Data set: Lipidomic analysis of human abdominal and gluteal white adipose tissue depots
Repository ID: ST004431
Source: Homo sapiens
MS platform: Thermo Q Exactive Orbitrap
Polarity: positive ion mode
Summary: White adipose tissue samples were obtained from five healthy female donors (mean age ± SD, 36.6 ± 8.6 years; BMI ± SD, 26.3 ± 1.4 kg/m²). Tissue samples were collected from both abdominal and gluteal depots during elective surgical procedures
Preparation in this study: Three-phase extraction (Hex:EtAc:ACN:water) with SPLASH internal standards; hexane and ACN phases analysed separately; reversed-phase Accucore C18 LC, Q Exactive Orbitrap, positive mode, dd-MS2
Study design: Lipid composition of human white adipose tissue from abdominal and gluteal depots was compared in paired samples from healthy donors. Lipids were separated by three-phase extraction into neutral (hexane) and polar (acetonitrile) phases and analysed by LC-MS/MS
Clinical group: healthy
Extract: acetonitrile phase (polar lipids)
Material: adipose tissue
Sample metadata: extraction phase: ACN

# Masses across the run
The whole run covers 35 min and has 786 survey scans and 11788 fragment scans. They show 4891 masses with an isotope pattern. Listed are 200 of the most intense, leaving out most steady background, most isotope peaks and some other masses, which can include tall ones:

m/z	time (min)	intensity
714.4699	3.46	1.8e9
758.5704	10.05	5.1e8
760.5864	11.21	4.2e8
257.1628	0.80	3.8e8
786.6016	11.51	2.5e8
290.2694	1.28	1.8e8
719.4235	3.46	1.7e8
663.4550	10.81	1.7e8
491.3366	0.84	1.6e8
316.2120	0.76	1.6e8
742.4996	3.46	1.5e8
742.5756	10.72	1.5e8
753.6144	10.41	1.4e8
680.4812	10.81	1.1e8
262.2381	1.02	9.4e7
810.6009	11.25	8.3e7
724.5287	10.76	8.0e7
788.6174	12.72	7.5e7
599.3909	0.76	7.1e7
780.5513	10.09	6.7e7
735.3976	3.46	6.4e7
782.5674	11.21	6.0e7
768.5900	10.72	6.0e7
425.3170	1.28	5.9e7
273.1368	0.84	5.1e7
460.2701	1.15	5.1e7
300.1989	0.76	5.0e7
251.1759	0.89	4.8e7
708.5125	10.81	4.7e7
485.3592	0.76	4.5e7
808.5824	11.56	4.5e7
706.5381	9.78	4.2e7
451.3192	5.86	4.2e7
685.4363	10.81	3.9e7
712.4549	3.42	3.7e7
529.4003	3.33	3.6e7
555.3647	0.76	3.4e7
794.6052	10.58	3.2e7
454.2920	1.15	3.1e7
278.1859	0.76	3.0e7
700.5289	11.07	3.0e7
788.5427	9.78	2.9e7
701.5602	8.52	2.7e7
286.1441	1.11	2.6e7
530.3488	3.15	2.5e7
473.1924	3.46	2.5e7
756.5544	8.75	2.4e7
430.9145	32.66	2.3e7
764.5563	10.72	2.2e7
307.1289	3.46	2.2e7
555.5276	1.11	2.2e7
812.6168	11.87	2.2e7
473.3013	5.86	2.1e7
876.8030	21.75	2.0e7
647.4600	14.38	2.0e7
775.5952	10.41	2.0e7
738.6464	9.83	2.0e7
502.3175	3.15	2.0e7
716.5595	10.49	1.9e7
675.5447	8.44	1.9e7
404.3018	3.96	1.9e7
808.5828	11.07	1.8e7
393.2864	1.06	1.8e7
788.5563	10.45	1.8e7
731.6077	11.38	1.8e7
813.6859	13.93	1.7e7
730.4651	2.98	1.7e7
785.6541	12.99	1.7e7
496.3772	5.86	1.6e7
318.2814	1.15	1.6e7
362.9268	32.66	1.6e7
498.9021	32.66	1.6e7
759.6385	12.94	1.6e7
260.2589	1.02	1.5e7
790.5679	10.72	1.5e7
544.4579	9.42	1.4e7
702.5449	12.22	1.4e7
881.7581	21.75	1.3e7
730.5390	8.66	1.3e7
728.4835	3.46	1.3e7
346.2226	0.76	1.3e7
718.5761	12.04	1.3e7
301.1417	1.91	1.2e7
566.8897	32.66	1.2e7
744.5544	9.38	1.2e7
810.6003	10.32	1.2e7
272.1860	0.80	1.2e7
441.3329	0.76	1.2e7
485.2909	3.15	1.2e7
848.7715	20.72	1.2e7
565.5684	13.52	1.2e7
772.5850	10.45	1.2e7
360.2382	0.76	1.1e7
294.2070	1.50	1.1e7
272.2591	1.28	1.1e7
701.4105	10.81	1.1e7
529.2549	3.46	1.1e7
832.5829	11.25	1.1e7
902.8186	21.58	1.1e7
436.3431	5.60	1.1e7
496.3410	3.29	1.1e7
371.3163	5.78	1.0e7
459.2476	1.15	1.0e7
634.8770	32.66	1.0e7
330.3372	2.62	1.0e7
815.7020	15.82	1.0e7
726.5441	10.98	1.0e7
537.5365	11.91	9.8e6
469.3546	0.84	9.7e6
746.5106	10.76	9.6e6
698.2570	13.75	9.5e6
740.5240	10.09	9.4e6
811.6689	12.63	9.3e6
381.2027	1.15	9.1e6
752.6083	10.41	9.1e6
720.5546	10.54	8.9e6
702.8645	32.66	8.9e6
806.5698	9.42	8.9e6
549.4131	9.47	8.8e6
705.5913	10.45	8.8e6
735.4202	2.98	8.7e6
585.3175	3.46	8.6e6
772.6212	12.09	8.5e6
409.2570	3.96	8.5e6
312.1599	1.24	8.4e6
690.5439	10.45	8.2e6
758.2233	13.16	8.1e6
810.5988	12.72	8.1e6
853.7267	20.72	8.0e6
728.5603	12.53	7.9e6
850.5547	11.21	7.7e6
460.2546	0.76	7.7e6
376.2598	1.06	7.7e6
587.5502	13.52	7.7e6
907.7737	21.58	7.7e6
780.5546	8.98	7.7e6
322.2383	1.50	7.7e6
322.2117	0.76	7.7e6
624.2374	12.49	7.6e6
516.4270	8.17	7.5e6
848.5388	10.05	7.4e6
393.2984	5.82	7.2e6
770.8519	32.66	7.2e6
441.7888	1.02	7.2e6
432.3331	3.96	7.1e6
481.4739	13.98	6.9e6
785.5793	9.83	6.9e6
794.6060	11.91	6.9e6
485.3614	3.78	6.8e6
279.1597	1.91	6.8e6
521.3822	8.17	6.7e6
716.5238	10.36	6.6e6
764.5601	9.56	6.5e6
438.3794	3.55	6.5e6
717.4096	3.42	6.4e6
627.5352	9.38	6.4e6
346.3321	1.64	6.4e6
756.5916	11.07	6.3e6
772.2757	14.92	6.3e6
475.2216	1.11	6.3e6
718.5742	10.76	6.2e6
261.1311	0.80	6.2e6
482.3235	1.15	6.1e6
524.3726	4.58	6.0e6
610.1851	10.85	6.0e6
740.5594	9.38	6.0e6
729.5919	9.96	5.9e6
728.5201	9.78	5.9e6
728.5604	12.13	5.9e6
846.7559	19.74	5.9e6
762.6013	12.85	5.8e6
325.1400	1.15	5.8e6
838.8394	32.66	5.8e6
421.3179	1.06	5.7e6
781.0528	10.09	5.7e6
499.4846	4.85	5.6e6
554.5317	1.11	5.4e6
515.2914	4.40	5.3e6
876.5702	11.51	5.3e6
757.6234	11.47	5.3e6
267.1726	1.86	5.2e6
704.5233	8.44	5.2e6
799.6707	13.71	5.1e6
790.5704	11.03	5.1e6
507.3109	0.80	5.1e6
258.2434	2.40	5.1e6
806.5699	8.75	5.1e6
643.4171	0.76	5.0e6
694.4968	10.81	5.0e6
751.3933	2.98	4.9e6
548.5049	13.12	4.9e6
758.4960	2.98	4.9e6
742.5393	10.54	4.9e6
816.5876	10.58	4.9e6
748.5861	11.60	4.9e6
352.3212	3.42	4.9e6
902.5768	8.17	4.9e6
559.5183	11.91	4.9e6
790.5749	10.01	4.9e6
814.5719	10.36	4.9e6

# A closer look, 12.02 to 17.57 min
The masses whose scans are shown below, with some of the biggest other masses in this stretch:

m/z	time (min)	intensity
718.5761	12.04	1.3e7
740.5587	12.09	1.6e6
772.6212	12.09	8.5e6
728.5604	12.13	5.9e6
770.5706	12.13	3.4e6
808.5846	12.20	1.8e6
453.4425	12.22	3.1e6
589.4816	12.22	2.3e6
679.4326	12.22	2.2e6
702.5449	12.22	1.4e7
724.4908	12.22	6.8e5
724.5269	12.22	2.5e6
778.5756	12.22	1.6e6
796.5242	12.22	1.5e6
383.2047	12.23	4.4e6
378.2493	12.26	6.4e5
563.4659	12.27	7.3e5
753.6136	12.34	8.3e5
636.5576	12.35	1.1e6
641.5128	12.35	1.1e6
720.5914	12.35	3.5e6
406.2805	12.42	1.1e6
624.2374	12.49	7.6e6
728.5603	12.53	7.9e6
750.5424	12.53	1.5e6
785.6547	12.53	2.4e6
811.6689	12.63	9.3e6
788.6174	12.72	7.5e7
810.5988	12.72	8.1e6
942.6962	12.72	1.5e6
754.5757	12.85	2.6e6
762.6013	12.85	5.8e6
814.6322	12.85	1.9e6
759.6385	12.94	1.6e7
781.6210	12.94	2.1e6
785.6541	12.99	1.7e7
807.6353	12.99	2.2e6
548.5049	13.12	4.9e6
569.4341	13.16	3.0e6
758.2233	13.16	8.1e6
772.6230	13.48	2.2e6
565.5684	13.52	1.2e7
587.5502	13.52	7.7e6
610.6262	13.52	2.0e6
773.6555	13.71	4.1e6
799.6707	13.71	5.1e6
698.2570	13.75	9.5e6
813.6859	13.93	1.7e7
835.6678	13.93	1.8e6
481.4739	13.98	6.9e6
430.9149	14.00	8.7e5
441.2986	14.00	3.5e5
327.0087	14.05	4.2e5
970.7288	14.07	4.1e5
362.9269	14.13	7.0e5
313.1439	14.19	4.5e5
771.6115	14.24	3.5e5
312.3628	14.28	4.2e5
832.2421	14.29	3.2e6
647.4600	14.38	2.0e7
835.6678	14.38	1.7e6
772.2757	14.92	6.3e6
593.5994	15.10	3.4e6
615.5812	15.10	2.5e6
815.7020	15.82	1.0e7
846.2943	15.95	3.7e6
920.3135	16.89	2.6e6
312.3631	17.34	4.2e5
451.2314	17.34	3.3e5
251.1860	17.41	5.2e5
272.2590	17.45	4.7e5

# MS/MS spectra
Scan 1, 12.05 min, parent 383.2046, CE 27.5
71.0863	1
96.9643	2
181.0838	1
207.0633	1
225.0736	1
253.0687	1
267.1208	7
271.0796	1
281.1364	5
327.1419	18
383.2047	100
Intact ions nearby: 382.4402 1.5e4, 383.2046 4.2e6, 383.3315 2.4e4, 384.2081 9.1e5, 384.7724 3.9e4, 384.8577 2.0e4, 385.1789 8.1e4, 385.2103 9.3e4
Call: [M+Na]+ of C18H32O7, probably Tributyl citrate, CCCCOC(=O)CC(O)(CC(=O)OCCCC)C(=O)OCCCC. Class: Carboxylic acids and derivatives.
Peak assignments:
71.0863 = C5H11+
207.0633 = C9H12NaO4+ loss of C9H20O3
225.0736 = C9H14NaO5+ loss of C9H18O2
267.1208 = C12H20NaO5+ loss of C6H12O2
281.1364 = C13H22NaO5+ loss of C5H10O2
327.1419 = C14H24NaO7+ loss of C4H8
383.2047 = C18H32NaO7+ (precursor)
Candidates for C18H32O7 [M+Na]+, with the chance of each:
Tributyl citrate, CCCCOC(=O)CC(O)(CC(=O)OCCCC)C(=O)OCCCC 0.89
tris(2-methylpropyl) 2-hydroxypropane-1,2,3-tricarboxylate, CC(C)COC(=O)CC(O)(CC(=O)OCC(C)C)C(=O)OCC(C)C 0.06
something else 0.05

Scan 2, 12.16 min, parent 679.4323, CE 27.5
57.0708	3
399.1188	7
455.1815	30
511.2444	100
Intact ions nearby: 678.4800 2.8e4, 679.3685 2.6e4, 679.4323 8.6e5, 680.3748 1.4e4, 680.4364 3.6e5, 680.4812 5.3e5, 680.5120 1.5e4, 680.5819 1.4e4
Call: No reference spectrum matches. Ranked ion formulas (unconfirmed): C52H55+ 0.09.

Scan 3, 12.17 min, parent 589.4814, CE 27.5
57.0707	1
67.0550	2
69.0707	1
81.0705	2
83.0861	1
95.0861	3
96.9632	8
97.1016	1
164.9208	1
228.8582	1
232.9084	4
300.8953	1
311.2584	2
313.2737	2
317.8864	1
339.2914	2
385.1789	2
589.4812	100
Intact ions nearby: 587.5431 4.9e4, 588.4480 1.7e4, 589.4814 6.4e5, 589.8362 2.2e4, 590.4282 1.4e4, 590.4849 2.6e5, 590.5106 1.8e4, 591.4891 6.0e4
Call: Ion formula C35H66NaO5+; adduct and structure open.

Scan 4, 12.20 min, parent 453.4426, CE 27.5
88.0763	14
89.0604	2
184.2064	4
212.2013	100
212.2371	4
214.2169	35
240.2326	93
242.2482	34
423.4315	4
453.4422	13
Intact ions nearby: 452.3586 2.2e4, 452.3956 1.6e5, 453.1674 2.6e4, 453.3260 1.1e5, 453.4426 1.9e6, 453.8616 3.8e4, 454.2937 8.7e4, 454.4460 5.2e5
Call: Best ion formula, uncertain: C28H57N2O2+.
Peak assignments:
88.0763 = C4H10NO+
212.2013 = C13H26NO+
212.2371 = C14H30N+
214.2169 = C13H28NO+
240.2326 = C15H30NO+
242.2482 = C15H32NO+
423.4315 = C27H55N2O+ loss of CH2O
453.4422 = C28H57N2O2+ (precursor)

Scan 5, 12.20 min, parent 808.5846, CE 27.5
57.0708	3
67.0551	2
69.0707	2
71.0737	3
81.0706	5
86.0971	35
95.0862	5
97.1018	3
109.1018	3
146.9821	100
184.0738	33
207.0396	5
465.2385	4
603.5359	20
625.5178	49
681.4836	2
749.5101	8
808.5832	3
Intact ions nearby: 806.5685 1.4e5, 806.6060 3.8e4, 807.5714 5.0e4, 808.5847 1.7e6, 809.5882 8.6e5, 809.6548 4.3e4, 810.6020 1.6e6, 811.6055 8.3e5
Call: Ion C44H84NNaO8P+, likely [M+Na]+ of C44H84NO8P; structure open. Class: Glycerophospholipids.
Peak assignments:
81.0706 = C6H9+
86.0971 = C5H12N+
95.0862 = C7H11+
146.9821 = C2H5NaO4P+
207.0396 = C5H13NaO5P+
749.5101 = C41H75NaO8P+ loss of C3H9N
808.5832 = C44H84NNaO8P+ (precursor)

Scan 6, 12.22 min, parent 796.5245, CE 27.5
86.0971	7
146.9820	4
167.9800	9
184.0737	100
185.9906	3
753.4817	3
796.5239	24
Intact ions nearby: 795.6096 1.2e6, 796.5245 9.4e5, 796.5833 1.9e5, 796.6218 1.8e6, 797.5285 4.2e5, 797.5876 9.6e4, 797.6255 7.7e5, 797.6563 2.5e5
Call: Tentatively the lipid PC 34:2 (C42H80NO8P, [M+K]+). This ion alone may not settle the call. The spectrum may be mixed.
Peak assignments:
86.0971 = C5H12N+
796.5239 = C42H80KNO8P+ (precursor)

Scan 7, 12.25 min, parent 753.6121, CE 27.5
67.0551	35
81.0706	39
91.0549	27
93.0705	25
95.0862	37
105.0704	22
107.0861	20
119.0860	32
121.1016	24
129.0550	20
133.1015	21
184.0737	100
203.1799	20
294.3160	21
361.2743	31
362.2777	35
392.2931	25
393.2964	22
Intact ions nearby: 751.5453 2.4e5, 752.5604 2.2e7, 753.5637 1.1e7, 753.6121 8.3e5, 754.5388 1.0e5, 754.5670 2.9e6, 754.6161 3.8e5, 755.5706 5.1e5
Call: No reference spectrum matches. No confident formula. Low-mass fragments fit 133.1015 C10H13+, 129.0550 C6H9O3+, 121.1016 C9H13+, 119.0860 C9H11+, 107.0861 C8H11+, 105.0704 C8H9+, 95.0862 C7H11+, 93.0705 C7H9+, 91.0549 C7H7+, 81.0706 C6H9+. The spectrum may be mixed.

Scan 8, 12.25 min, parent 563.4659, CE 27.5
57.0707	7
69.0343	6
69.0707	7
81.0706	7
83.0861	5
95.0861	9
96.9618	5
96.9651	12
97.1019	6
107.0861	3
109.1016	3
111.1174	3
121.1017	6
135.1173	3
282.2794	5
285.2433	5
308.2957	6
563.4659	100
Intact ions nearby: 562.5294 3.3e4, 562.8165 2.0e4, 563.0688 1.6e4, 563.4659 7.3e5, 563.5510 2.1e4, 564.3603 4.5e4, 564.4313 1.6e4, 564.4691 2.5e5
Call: Best ion formula, uncertain: C33H64NaO5+. This ion alone may not settle the call.
Peak assignments:
57.0707 = C4H9+
69.0343 = C4H5O+
69.0707 = C5H9+
81.0706 = C6H9+
83.0861 = C6H11+
95.0861 = C7H11+
97.1019 = C7H13+
107.0861 = C8H11+
109.1016 = C8H13+
111.1174 = C8H15+
121.1017 = C9H13+
135.1173 = C10H15+
285.2433 = C17H33O3+
563.4659 = C33H64NaO5+ (precursor)

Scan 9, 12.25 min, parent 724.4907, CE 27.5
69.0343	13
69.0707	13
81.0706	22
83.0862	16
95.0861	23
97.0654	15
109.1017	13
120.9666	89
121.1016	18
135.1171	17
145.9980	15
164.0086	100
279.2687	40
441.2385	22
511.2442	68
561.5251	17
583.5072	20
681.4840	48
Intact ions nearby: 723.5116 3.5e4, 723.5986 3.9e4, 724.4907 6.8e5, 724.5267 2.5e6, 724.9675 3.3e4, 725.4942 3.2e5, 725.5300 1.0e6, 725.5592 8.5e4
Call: Ion C38H72NNaO8P+, likely [M+Na]+ of C38H72NO8P; structure open. Class: Glycerophospholipids. The spectrum may be mixed.
Peak assignments:
69.0343 = C4H5O+
69.0707 = C5H9+
81.0706 = C6H9+
83.0862 = C6H11+
95.0861 = C7H11+
97.0654 = C6H9O+
109.1017 = C8H13+
121.1016 = C9H13+
135.1171 = C10H15+
145.9980 = C2H6NNaO3P+
164.0086 = C2H8NNaO4P+
279.2687 = C19H35O+
441.2385 = C21H39NaO6P+
511.2442 = C24H41NaO8P+
583.5072 = C37H68NaO3+ loss of CH4NO5P
681.4840 = C37H71NaO7P+ loss of HNCO

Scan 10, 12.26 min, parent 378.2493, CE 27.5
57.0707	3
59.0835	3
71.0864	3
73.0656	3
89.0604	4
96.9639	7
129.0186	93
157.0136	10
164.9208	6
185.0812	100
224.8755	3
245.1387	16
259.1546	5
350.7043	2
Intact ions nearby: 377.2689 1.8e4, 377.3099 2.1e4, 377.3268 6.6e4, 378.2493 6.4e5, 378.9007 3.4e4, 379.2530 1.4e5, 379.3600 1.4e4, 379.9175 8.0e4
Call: [M+NH4]+ of C18H32O7, probably Tributyl citrate, CCCCOC(=O)CC(O)(CC(=O)OCCCC)C(=O)OCCCC. Class: Carboxylic acids and derivatives.
Peak assignments:
89.0604 = C4H9O2+
129.0186 = C5H5O4+
157.0136 = C6H5O5+
185.0812 = C9H13O4+
245.1387 = C12H21O5+ from *C(O)(CC(=O)OCCCC)C(=O)OCCCC
259.1546 = C13H23O5+ loss of C5H13NO2
Candidates for C18H32O7 [M+NH4]+, with the chance of each:
Tributyl citrate, CCCCOC(=O)CC(O)(CC(=O)OCCCC)C(=O)OCCCC 0.73
tris(2-methylpropyl) 2-hydroxypropane-1,2,3-tricarboxylate, CC(C)COC(=O)CC(O)(CC(=O)OCC(C)C)C(=O)OCC(C)C 0.05
dibutyl 2-(1-butylperoxyethenyl)-2-hydroxybutanedioate, C=C(OOCCCC)C(O)(CC(=O)OCCCC)C(=O)OCCCC 0.03
something else 0.19

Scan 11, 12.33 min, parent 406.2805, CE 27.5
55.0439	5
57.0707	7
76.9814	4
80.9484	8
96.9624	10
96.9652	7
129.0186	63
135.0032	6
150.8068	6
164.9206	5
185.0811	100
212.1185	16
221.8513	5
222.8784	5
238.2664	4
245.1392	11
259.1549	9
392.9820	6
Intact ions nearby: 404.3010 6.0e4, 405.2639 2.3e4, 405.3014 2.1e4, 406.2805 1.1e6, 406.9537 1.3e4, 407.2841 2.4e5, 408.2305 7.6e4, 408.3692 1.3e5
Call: [M+NH4]+ of C20H36O7; a weak lead is CCCCCCOC(=O)C(O)(CC(=O)OCCCC)CC(=O)OCCCC or something close to it. Class: Carboxylic acids and derivatives.
Peak assignments:
57.0707 = C4H9+
129.0186 = C5H5O4+
185.0811 = C9H13O4+
245.1392 = C12H21O5+ loss of C8H19NO2
259.1549 = C13H23O5+ loss of C7H17NO2
Candidates for C20H36O7 [M+NH4]+, with the chance of each:
CCCCCCOC(=O)C(O)(CC(=O)OCCCC)CC(=O)OCCCC 0.41
CCCCCCOC(=O)CC(O)(CC(=O)OCCCC)C(=O)OCCCC (in silico) 0.07
something else 0.52

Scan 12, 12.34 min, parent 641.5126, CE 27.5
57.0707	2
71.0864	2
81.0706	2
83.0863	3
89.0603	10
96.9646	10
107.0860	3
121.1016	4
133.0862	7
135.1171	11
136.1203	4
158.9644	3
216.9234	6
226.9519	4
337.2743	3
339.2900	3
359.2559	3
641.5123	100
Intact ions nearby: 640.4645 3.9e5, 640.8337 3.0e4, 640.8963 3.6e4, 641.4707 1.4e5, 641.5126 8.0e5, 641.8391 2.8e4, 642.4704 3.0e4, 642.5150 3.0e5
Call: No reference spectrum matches. No confident formula. Low-mass fragments fit 135.1171 C10H15+, 133.0862 C6H13O3+, 121.1016 C9H13+, 107.0860 C8H11+, 89.0603 C4H9O2+, 83.0863 C6H11+, 81.0706 C6H9+.

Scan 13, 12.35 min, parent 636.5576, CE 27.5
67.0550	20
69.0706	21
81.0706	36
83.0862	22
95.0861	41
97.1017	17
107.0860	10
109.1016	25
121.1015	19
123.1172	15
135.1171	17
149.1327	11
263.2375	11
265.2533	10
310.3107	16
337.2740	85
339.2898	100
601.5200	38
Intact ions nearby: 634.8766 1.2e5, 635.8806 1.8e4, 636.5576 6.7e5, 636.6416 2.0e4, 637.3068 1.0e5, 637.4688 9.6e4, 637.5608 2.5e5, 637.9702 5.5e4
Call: Fragments are those of a diacylglycerol. Mass fits DG 18:1_18:2, C39H70O5, as [M+NH4]+. Chain lengths come from the fragments; sn-positions and double-bond positions are open.
Peak assignments:
67.0550 = C5H7+
69.0706 = C5H9+
81.0706 = C6H9+
83.0862 = C6H11+
95.0861 = C7H11+
97.1017 = C7H13+
107.0860 = C8H11+
109.1016 = C8H13+
121.1015 = C9H13+
123.1172 = C9H15+
135.1171 = C10H15+
149.1327 = C11H17+
263.2375 = C18H31O+
265.2533 = C18H33O+
310.3107 = C20H40NO+
337.2740 = C21H37O3+
339.2898 = C21H39O3+
601.5200 = C39H69O4+ loss of H2O + NH3

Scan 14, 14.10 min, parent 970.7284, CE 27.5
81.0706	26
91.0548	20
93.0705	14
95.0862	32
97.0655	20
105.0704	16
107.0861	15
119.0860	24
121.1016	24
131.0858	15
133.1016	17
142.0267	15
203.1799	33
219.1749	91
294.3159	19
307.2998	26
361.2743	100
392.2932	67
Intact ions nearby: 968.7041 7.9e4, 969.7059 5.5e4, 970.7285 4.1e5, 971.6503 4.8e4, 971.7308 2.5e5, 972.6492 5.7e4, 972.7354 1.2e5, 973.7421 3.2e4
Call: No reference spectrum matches. No confident formula. Low-mass fragments fit 133.1016 C10H13+, 131.0858 C10H11+, 121.1016 C9H13+, 119.0860 C9H11+, 107.0861 C8H11+, 105.0704 C8H9+, 97.0655 C6H9O+, 95.0862 C7H11+, 93.0705 C7H9+, 91.0548 C7H7+, 81.0706 C6H9+.

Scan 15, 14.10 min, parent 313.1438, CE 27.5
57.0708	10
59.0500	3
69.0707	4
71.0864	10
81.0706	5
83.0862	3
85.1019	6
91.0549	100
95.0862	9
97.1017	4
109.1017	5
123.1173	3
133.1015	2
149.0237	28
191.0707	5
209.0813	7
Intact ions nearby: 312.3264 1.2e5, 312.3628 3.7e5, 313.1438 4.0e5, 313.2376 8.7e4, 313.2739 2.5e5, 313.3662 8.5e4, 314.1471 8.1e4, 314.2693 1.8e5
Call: Likely Benzyl butyl phthalate, CCCCOC(=O)c1ccccc1C(=O)OCc1ccccc1 or a close isomer (C19H20O4, [M+H]+). Class: Benzene and substituted derivatives. The spectrum may be mixed.
Peak assignments:
57.0708 = C4H9+
71.0864 = C5H11+
81.0706 = C6H9+
85.1019 = C6H13+
91.0549 = C7H7+
95.0862 = C7H11+
97.1017 = C7H13+
109.1017 = C8H13+
149.0237 = C8H5O3+ loss of C11H16O
191.0707 = C11H11O3+ loss of C8H10O
209.0813 = C11H13O4+ loss of C8H8

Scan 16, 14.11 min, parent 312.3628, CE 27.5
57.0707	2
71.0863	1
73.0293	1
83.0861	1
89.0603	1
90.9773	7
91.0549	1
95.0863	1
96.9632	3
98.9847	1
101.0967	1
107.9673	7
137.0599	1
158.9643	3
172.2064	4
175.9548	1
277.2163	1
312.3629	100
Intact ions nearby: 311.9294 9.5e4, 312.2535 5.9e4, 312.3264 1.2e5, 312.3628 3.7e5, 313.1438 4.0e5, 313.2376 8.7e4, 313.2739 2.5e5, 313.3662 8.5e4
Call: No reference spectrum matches. No confident formula. Low-mass fragments fit 172.2064 C11H26N+, 101.0967 C6H13O+, 95.0863 C7H11+, 91.0549 C7H7+, 89.0603 C4H9O2+, 83.0861 C6H11+, 71.0863 C5H11+. The spectrum may be mixed.

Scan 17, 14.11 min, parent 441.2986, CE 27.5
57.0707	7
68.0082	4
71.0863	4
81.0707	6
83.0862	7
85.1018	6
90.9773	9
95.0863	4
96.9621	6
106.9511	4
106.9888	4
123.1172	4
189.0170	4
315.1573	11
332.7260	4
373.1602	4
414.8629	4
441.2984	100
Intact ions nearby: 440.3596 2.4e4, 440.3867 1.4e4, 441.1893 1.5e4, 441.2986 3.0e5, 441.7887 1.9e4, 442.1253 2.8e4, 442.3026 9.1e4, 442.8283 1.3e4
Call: Best ion formula, uncertain: C26H42NaO4+. Class: Benzene and substituted derivatives. A better scan would help confirm this.
Peak assignments:
57.0707 = C4H9+
71.0863 = C5H11+
81.0707 = C6H9+
83.0862 = C6H11+
85.1018 = C6H13+
95.0863 = C7H11+
123.1172 = C9H15+
189.0170 = C8H6NaO4+
315.1573 = C17H24NaO4+ loss of C9H18
441.2984 = C26H42NaO4+ (precursor)

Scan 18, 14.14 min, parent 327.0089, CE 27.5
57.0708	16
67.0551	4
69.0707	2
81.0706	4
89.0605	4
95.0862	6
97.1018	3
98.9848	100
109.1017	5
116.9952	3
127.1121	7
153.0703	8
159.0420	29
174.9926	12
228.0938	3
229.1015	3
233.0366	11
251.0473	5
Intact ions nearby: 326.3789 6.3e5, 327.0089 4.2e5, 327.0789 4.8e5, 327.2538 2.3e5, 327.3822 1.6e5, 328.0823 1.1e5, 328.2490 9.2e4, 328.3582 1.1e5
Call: Best ion formula, uncertain: C9H19Cl3O4P+. The spectrum may be mixed.

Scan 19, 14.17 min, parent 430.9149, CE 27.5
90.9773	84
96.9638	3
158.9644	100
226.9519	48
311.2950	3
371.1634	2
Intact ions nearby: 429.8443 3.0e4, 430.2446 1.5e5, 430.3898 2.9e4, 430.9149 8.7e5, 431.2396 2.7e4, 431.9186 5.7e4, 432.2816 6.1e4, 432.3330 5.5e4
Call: Likely salt cluster ion.

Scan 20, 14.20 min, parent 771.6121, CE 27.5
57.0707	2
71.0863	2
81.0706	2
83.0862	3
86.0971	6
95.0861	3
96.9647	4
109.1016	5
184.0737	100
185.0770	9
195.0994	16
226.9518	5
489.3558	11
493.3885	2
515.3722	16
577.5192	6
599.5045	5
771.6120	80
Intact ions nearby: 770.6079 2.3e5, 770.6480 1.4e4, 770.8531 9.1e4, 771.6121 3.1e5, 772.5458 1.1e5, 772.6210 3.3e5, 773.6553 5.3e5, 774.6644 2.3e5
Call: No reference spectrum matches. No confident formula. Low-mass fragments fit 109.1016 C8H13+, 86.0971 C5H12N+.

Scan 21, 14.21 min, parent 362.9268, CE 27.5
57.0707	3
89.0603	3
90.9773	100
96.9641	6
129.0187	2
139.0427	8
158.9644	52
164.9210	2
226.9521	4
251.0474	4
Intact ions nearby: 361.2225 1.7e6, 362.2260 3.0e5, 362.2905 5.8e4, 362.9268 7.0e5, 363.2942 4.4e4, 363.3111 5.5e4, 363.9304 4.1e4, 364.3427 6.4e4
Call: Likely salt cluster ion.

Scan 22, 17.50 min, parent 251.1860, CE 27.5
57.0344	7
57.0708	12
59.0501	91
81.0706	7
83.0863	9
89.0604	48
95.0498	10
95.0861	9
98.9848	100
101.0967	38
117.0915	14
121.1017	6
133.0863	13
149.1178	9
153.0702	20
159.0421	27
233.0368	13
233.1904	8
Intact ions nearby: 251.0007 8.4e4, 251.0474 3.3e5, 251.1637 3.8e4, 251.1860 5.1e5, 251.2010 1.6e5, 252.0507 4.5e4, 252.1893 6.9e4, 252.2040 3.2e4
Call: Ion C12H27O5+, likely [M+H]+ of C12H26O5; structure open. The spectrum may be mixed.
Peak assignments:
57.0344 = C3H5O+
57.0708 = C4H9+ loss of C8H18O5
59.0501 = C3H7O+ loss of C9H20O4
81.0706 = C6H9+
83.0863 = C6H11+
89.0604 = C4H9O2+ loss of C8H18O3
95.0498 = C6H7O+
95.0861 = C7H11+
101.0967 = C6H13O+ loss of C6H14O4
117.0915 = C6H13O2+ loss of C6H14O3
121.1017 = C9H13+
133.0863 = C6H13O3+ loss of C6H14O2
149.1178 = C7H17O3+ loss of C5H10O2

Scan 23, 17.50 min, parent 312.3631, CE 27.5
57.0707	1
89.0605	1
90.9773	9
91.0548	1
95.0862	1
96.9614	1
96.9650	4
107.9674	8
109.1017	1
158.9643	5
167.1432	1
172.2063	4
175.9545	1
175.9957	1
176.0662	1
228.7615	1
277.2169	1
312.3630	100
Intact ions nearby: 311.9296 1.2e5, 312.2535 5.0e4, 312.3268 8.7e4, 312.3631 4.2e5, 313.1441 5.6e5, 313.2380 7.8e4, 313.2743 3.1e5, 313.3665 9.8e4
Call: Best ion formula, uncertain: C21H46N+. This spectrum alone may not be enough to confirm it.

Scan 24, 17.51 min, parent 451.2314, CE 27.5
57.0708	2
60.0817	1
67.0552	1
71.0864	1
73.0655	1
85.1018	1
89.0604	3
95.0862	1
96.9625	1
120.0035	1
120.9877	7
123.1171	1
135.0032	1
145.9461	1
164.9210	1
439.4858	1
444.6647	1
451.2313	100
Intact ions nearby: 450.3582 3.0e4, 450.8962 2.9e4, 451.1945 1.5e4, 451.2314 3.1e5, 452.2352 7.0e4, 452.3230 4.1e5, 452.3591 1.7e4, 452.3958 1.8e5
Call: Best ion formula, uncertain: C22H36NaO8+.

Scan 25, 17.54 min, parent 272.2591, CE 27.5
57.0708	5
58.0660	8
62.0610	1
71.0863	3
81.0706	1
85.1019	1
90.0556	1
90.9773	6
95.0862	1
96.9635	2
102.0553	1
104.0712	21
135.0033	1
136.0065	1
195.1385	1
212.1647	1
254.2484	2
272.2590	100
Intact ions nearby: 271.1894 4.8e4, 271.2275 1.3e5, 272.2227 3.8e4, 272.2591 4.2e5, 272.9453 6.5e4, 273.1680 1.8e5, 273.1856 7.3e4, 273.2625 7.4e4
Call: Likely 2-(Dodecyldimethylammonio)acetate, CCCCCCCCCCCC[N+](C)(C)CC(=O)[O-] or a close isomer (C16H33NO2, [M+H]+).
Peak assignments:
57.0708 = C4H9+
58.0660 = C3H8N+
62.0610 = C2H8NO+
71.0863 = C5H11+
81.0706 = C6H9+
85.1019 = C6H13+ loss of C10H21NO2
90.0556 = C3H8NO2+ loss of C13H26
95.0862 = C7H11+
104.0712 = C4H10NO2+ loss of C12H24
254.2484 = C16H32NO+ loss of H2O
272.2590 = C16H34NO2+ (precursor)

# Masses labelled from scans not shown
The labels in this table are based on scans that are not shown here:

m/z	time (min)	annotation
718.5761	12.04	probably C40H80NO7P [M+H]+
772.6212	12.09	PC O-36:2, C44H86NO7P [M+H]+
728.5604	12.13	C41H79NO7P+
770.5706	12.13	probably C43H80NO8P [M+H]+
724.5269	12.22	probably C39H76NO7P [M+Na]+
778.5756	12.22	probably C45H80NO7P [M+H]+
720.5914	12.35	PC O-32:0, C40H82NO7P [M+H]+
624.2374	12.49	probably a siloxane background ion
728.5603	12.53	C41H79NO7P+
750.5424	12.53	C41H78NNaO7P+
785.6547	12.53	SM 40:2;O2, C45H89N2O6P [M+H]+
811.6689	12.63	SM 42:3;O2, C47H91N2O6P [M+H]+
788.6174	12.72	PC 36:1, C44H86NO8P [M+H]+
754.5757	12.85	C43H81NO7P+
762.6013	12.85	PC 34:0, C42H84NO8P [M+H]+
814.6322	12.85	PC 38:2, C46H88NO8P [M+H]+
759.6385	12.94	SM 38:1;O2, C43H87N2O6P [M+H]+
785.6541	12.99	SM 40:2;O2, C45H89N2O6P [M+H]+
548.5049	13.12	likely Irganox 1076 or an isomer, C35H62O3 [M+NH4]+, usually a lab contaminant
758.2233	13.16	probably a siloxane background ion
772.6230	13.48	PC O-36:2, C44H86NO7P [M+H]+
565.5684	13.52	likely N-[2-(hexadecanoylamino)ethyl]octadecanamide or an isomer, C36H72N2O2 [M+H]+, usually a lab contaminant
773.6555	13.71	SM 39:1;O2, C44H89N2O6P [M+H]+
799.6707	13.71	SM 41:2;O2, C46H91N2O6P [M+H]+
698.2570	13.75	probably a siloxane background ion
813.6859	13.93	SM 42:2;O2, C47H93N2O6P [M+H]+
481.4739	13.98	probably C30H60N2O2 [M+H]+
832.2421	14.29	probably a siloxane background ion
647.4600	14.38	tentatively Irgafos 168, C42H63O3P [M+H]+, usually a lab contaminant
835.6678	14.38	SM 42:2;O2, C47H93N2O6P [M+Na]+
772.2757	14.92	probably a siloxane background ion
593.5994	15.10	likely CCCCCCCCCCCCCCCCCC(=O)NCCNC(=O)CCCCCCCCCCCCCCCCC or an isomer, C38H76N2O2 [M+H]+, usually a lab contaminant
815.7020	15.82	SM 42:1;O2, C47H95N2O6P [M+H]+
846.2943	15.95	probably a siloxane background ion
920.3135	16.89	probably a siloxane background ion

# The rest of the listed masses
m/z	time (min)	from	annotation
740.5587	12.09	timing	probably [M+Na]+ of the molecule that gives 718.5761 (C40H80NO7P)
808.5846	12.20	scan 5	probably C44H84NO8P [M+Na]+
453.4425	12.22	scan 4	tentatively C28H57N2O2+
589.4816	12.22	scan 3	probably C35H66NaO5+
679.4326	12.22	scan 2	unknown
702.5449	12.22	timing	probably [M+H]+ of the molecule that gives 724.5269 (C39H76NO7P)
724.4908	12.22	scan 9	probably C38H72NO8P [M+Na]+ (the spectrum may be mixed)
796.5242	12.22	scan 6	tentatively PC 34:2, C42H80NO8P [M+K]+ (the spectrum may be mixed)
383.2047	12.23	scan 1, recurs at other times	likely Tributyl citrate, C18H32O7 [M+Na]+, usually a lab contaminant (perhaps background, or a peak's tail)
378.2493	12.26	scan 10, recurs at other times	likely Tributyl citrate, C18H32O7 [M+NH4]+, usually a lab contaminant (perhaps background, or a peak's tail)
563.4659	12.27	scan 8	tentatively C33H64NaO5+
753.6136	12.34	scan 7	unknown
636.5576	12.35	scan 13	DG 18:1_18:2, C39H70O5 [M+NH4]+
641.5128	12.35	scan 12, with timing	probably [M+Na]+ of the molecule that gives 636.5576 (DG 18:1_18:2)
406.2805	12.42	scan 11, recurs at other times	tentatively CCCCCCOC(=O)C(O)(CC(=O)OCCCC)CC(=O)OCCCC or an isomer, C20H36O7 [M+NH4]+, usually a lab contaminant (perhaps background, or a peak's tail)
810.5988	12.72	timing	probably [M+Na]+ of the molecule that gives 788.6174 (PC 36:1)
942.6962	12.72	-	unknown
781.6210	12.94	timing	probably [M+Na]+ of the molecule that gives 759.6385 (SM 38:1;O2)
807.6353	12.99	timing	probably [M+Na]+ of the molecule that gives 785.6541 (SM 40:2;O2)
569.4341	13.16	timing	probably [M+K]+ of the molecule that gives 548.5049 (likely Irganox 1076 or an isomer), usually a lab contaminant
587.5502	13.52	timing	probably [M+Na]+ of the molecule that gives 565.5684 (likely N-[2-(hexadecanoylamino)ethyl]octadecanamide or an isomer), usually a lab contaminant
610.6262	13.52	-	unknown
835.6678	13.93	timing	probably [M+Na]+ of the molecule that gives 813.6859 (SM 42:2;O2)
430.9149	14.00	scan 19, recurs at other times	probably a salt cluster ion (perhaps background, or a peak's tail)
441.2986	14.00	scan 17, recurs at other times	tentatively C26H42NaO4+ (perhaps background, or a peak's tail)
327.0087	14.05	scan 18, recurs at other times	tentatively C9H19Cl3O4P+ (the spectrum may be mixed) (perhaps background, or a peak's tail)
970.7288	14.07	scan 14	unknown
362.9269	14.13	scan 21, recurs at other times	probably a salt cluster ion (perhaps background, or a peak's tail)
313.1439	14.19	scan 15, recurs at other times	likely Benzyl butyl phthalate or an isomer, C19H20O4 [M+H]+ (the spectrum may be mixed), usually a lab contaminant (perhaps background, or a peak's tail)
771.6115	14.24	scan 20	unknown
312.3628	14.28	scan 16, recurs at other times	unknown (perhaps background, or a peak's tail)
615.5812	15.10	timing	probably [M+Na]+ of the molecule that gives 593.5994 (C38H76N2O2), usually a lab contaminant
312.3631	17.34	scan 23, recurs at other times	tentatively C21H46N+ (perhaps background, or a peak's tail)
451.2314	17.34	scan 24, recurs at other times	tentatively C22H36NaO8+ (perhaps background, or a peak's tail)
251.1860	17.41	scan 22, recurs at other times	probably C12H26O5 [M+H]+ (the spectrum may be mixed) (perhaps background, or a peak's tail)
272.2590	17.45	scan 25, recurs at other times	likely 2-(Dodecyldimethylammonio)acetate or an isomer, C16H33NO2 [M+H]+, usually a lab contaminant (perhaps background, or a peak's tail)

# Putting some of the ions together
- At 12.04 min, 2 masses probably come from one molecule, C40H80NO7P: 718.5761 [M+H]+ and 740.5587 [M+Na]+.
- At 12.22 min, 2 masses probably come from one molecule, C39H76NO7P: 724.5269 [M+Na]+ and 702.5449 [M+H]+.
- At 12.35 min, 2 masses probably come from one molecule, DG 18:1_18:2 (C39H70O5): 636.5576 [M+NH4]+ and 641.5128 [M+Na]+.
- At 12.72 min, 2 masses probably come from one molecule, PC 36:1 (C44H86NO8P): 788.6174 [M+H]+ and 810.5988 [M+Na]+.
- At 12.94 min, 2 masses probably come from one molecule, SM 38:1;O2 (C43H87N2O6P): 759.6385 [M+H]+ and 781.6210 [M+Na]+.
- At 12.99 min, 2 masses probably come from one molecule, SM 40:2;O2 (C45H89N2O6P): 785.6541 [M+H]+ and 807.6353 [M+Na]+.
- At 13.12 min, 2 masses probably come from one molecule, likely Irganox 1076 or an isomer (C35H62O3), usually a lab contaminant: 548.5049 [M+NH4]+ and 569.4341 [M+K]+.
- At 13.52 min, 2 masses probably come from one molecule, likely N-[2-(hexadecanoylamino)ethyl]octadecanamide or an isomer (C36H72N2O2), usually a lab contaminant: 565.5684 [M+H]+ and 587.5502 [M+Na]+.
- At 13.93 min, 2 masses probably come from one molecule, SM 42:2;O2 (C47H93N2O6P): 813.6859 [M+H]+ and 835.6678 [M+Na]+.
- At 15.10 min, 2 masses probably come from one molecule, likely CCCCCCCCCCCCCCCCCC(=O)NCCNC(=O)CCCCCCCCCCCCCCCCC or an isomer (C38H76N2O2), usually a lab contaminant: 593.5994 [M+H]+ and 615.5812 [M+Na]+.